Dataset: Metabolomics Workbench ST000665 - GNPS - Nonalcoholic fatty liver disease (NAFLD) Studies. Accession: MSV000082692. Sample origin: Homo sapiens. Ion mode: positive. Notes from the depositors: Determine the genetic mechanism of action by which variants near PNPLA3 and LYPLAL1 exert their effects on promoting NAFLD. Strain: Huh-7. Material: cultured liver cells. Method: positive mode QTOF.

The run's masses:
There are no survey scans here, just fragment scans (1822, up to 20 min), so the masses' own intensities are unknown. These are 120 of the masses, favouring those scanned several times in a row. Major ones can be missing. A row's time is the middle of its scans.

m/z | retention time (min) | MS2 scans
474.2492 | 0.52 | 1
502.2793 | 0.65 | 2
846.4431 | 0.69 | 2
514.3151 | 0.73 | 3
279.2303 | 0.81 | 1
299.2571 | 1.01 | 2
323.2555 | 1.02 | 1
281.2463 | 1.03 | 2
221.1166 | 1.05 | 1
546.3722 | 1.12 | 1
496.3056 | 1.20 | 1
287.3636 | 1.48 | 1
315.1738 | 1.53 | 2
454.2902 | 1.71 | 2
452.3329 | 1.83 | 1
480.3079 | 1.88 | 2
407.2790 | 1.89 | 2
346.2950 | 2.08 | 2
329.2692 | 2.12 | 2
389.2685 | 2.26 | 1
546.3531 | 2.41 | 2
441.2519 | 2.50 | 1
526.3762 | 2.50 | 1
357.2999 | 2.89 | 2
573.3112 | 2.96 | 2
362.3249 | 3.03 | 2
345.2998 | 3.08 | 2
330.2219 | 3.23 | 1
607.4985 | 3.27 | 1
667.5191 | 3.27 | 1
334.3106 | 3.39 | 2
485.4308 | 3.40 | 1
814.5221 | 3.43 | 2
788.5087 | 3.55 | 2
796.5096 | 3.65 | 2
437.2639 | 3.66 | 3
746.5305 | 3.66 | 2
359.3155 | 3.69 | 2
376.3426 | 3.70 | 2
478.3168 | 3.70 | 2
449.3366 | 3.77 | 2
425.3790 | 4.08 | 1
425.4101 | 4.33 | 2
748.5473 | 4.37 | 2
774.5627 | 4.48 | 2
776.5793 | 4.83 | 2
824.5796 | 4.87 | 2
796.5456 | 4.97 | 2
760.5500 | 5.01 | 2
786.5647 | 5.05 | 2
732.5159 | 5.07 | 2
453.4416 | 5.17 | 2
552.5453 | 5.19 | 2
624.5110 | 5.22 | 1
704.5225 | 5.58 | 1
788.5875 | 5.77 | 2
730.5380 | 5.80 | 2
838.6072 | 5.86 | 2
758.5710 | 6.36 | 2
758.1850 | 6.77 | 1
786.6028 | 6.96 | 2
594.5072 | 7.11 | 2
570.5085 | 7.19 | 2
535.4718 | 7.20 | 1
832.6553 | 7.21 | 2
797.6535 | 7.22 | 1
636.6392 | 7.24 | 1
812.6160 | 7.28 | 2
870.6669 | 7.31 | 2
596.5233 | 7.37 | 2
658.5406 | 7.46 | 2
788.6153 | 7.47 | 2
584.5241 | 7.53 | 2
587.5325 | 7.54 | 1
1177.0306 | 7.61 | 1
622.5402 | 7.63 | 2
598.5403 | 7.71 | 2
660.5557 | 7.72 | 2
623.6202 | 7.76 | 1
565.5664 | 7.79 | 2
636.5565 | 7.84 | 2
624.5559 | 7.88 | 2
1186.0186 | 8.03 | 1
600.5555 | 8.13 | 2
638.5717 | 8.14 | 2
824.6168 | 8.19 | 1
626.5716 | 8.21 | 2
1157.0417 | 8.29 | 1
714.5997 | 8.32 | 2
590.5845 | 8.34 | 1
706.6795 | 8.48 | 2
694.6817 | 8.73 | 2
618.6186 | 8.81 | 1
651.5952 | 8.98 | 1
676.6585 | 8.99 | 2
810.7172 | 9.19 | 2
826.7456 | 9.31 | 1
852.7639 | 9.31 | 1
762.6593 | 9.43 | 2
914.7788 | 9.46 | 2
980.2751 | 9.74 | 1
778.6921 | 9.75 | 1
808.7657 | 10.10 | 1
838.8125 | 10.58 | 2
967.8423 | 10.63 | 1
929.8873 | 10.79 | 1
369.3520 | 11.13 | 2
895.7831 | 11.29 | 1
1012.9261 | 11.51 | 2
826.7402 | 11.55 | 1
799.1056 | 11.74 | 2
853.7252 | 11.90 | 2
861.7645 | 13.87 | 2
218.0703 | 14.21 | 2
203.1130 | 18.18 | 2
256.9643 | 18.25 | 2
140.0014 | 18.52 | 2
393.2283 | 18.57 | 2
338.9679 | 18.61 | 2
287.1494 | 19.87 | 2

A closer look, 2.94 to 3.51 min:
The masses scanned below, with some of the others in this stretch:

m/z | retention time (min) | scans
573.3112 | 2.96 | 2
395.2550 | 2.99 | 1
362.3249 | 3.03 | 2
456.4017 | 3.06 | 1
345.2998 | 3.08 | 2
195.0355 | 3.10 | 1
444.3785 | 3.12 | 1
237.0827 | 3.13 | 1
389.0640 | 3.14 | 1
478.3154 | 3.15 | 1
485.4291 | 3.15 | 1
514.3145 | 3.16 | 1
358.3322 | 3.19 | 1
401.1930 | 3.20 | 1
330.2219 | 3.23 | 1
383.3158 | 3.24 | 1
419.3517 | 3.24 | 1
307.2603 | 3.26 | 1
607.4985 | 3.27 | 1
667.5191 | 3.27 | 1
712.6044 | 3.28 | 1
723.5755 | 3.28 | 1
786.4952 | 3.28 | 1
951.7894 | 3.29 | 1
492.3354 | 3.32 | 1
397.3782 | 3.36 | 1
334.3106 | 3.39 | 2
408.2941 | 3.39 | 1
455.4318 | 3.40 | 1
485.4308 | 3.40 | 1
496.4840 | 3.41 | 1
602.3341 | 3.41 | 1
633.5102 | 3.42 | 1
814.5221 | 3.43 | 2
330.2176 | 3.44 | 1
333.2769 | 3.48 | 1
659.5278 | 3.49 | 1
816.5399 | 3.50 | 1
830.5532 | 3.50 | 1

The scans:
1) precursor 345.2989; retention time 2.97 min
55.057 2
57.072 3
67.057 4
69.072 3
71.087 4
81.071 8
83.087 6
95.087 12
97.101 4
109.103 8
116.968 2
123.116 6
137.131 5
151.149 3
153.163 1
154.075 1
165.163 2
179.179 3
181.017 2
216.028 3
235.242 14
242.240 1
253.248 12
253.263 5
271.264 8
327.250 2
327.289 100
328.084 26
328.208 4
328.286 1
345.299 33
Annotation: Ion C20H41O4+, likely [M+H]+ of C20H40O4; structure open. This scan alone may not settle the call. (p = 0.72).
Assigned peaks: 95.087 C7H11+ | 97.101 C7H13+ | 235.242 C17H31+ | 271.264 C17H35O2+ (loss of C3H6O2) | 327.289 C20H39O3+ (loss of H2O) | 345.299 C20H41O4+ (precursor)

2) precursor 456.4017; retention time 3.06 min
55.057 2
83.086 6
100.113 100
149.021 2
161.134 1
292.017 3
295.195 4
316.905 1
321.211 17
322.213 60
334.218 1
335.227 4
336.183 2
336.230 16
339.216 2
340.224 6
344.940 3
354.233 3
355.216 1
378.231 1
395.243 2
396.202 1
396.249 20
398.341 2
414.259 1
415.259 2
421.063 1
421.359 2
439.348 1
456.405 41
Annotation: Small ions: 100.113 C6H14N+, 83.086 C6H11+. No formula scored well. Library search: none.

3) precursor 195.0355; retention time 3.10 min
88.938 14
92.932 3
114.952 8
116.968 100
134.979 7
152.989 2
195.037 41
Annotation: Reads as inorganic or metal-containing ion. (p = 0.80)

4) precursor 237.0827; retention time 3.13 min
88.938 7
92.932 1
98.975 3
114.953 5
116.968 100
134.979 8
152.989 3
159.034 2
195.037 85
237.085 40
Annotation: Reads as inorganic or metal-containing ion. (p = 0.93)

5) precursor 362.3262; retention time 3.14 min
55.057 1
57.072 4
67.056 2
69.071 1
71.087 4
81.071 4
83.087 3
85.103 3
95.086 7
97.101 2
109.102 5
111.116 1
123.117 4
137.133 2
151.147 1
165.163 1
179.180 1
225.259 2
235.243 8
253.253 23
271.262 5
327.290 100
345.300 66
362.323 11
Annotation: Comes out with scan 1, and the two masses fit one molecule, C20H40O4, as [M+H]+ there and [M+NH4]+ here. Probably MG 17:0, C20H40O4, as [M+NH4]+. (p = 0.83).
Assigned peaks: 95.086 C7H11+ | 109.102 C8H13+ | 123.117 C9H15+ | 235.243 C17H31+ | 253.253 C17H33O+ | 327.290 C20H39O3+ (loss of H2O + NH3) | 345.300 C20H41O4+ (loss of NH3)

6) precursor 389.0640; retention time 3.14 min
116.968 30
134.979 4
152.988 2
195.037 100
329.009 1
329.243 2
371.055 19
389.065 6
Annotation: The ion at 195.037 would be the monomer if this is a proton-bound dimer. Precursor loses H2O to 371.055. No formula scored well. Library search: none.

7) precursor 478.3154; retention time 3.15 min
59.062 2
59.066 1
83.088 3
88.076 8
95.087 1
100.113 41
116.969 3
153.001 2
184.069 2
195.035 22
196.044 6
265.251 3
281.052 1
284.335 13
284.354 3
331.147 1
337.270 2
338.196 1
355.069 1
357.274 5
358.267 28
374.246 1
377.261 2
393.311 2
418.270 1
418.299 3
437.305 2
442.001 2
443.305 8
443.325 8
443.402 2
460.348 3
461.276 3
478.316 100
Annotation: Small ions: 100.113 C6H14N+, 88.076 C4H10NO+. No formula scored well. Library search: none.

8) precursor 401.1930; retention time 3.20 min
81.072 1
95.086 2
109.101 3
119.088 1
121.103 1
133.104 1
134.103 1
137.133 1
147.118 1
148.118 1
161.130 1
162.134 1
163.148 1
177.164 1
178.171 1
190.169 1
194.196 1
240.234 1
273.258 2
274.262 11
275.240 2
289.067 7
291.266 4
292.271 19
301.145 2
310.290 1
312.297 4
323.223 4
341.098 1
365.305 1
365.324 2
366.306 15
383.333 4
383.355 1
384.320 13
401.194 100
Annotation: Small ions: 109.101 C8H13+, 95.086 C7H11+. No formula scored well. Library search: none.

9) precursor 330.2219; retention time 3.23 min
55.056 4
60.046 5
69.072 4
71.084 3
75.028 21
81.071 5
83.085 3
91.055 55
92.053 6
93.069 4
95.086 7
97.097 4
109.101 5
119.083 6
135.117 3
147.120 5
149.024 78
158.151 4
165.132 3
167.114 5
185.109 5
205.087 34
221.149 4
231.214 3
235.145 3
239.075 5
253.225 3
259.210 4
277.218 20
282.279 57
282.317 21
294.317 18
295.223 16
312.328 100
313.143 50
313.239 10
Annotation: Ion formula C24H28N+; adduct and structure open.

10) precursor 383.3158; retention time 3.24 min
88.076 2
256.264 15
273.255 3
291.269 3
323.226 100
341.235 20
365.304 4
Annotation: Ion formula C23H43O4+; adduct and structure open. Another ion of the same compound would help confirm this. Much of the strong signal is not assigned to this ion.

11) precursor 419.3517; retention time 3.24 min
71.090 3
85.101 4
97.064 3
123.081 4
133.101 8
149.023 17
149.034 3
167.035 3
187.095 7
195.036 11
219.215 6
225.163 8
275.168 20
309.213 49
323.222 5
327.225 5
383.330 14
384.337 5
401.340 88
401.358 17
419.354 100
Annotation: Ion C27H47O3+, likely [M+H]+ of C27H46O3; structure open.

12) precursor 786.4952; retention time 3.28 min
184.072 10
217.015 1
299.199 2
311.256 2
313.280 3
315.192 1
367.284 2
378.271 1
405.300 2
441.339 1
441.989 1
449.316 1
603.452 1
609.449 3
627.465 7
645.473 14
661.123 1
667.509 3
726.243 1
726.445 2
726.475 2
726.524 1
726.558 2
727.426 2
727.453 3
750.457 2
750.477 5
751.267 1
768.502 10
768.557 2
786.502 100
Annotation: Precursor loses 2 H2O to 750.477, C3H9N to 727.426, C2H4O2 to 726.475. No formula scored well. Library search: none.

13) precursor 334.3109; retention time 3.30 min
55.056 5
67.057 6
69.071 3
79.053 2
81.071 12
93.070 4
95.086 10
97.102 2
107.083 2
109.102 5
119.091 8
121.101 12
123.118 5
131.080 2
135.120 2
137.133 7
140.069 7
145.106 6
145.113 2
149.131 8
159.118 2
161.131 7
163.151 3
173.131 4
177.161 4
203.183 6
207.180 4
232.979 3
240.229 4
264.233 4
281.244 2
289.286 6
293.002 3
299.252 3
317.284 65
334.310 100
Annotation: Ion formula C22H40NO+; adduct and structure open. (p = 1.00).
Assigned peaks: 69.071 C5H9+ | 81.071 C6H9+ | 93.070 C7H9+ | 95.086 C7H11+ | 109.102 C8H13+ | 121.101 C9H13+ | 123.118 C9H15+ | 137.133 C10H17+ (loss of C12H23NO) | 264.233 C17H30NO+ (loss of C5H10) | 317.284 C22H37O+ (loss of NH3) | 334.310 C22H40NO+ (precursor)

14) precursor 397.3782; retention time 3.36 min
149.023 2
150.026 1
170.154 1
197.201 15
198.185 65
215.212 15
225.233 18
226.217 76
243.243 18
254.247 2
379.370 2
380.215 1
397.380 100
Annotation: Ion C24H49N2O2+, likely [M+H]+ of C24H48N2O2; structure open. (p = 0.99). Likely class: Fatty Acyls.
Chance of each structure for C24H48N2O2 [M+H]+: CCCCCCCCCCCC(=O)NCCNC(=O)CCCCCCCCC (in silico) (21%) | something else (79%)
Assigned peaks: 197.201 C12H25N2+ | 198.185 C12H24NO+ (loss of C12H25NO) | 215.212 C12H27N2O+ (loss of C12H22O) | 225.233 C14H29N2+ (loss of C10H20O2) | 226.217 C14H28NO+ (loss of C10H21NO) | 243.243 C14H31N2O+ (loss of C10H18O) | 397.380 C24H49N2O2+ (precursor)

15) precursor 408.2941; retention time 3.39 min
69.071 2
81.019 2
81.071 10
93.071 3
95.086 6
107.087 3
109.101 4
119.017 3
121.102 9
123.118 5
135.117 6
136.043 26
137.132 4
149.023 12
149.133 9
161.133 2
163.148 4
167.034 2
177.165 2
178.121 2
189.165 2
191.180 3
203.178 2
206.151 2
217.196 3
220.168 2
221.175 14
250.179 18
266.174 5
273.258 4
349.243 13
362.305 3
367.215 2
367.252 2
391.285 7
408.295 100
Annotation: Ion formula probably C24H42NO2S+. This scan alone may not settle the call. (p = 0.68).
Chance of each structure for C24H41NO2S [M+H]+: COC(=O)C(N)CSCC=C(C)CCC=C(C)CCC=C(C)CCC=C(C)C (21%) | COC(=O)C(CS)NCC=C(C)CCC=C(C)CCC=C(C)CCC=C(C)C (3%) | something else (76%)
Assigned peaks: 81.071 C6H9+ | 93.071 C7H9+ | 95.086 C7H11+ | 109.101 C8H13+ | 119.017 C4H7O2S+ | 121.102 C9H13+ | 135.117 C10H15+ | 136.043 C4H10NO2S+ | 137.132 C10H17+ | 149.133 C11H17+ | 161.133 C12H17+ | 163.148 C12H19+ | 177.165 C13H21+ | 189.165 C14H21+ | 191.180 C14H23+ | 217.196 C16H25+ (loss of C8H17NO2S) | 273.258 C20H33+ (loss of C4H9NO2S) | 349.243 C21H35NOS+• | 362.305 C23H40NO2+ (loss of CH2S) | 408.295 C24H42NO2S+ (precursor)

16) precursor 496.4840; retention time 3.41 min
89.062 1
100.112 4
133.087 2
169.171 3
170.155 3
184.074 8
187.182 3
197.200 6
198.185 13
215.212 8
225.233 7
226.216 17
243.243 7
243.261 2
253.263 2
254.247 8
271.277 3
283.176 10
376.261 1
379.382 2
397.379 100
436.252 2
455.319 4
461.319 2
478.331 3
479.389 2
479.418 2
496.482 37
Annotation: Candidate ion formulas, none certain: C30H62N3O2+, score 0.15. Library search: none.

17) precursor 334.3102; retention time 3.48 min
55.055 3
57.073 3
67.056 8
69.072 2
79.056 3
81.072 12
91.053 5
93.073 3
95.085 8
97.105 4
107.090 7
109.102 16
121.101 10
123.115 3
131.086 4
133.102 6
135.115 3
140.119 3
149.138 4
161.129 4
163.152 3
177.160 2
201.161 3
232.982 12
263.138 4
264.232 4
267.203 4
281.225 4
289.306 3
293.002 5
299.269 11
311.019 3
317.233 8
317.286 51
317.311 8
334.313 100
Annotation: Ion formula probably C22H40NO+. This scan alone may not settle the call. (p = 0.85).
Assigned peaks: 55.055 C4H7+ | 95.085 C7H11+ | 109.102 C8H13+ | 121.101 C9H13+ | 131.086 C10H11+ | 133.102 C10H13+ | 264.232 C17H30NO+ (loss of C5H10) | 317.286 C22H37O+ (loss of NH3) | 334.313 C22H40NO+ (precursor)

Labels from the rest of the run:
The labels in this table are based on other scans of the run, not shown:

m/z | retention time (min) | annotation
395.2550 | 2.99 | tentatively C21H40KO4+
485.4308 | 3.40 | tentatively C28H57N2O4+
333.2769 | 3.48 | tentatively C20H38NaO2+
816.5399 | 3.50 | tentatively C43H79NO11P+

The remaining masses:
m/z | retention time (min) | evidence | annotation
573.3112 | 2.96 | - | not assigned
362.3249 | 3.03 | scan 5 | likely MG 17:0, C20H40O4 [M+NH4]+
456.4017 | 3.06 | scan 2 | not assigned
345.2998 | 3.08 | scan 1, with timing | probably [M+H]+ of the molecule that gives 362.3249 (likely MG 17:0)
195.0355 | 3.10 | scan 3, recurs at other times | probably an inorganic or metal-containing ion (perhaps background, or a peak's tail)
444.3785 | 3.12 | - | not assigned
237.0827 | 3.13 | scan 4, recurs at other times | probably an inorganic or metal-containing ion (perhaps background, or a peak's tail)
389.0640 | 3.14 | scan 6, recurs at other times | not assigned (perhaps background, or a peak's tail)
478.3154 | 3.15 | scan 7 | not assigned
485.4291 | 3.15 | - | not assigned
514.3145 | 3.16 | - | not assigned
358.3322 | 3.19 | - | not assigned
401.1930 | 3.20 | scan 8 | not assigned
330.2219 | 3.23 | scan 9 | probably C24H28N+
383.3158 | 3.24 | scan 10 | probably C23H43O4+ (the spectrum may be mixed)
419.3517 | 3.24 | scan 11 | probably C27H46O3 [M+H]+
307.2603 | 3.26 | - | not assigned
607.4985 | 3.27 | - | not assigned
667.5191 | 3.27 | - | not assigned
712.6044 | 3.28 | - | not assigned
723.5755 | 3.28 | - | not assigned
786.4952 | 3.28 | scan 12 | not assigned
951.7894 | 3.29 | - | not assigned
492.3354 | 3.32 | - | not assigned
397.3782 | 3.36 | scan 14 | probably C24H48N2O2 [M+H]+
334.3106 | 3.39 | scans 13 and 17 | C22H40NO+
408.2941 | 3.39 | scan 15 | tentatively C24H42NO2S+
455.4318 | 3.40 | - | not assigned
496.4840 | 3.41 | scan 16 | not assigned
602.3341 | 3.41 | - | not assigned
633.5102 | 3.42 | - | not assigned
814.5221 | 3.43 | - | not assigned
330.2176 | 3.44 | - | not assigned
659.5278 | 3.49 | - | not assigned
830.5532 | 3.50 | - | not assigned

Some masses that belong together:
- At 3.03 min, 2 masses probably come from one molecule, likely MG 17:0 (C20H40O4): 362.3249 [M+NH4]+ and 345.2998 [M+H]+.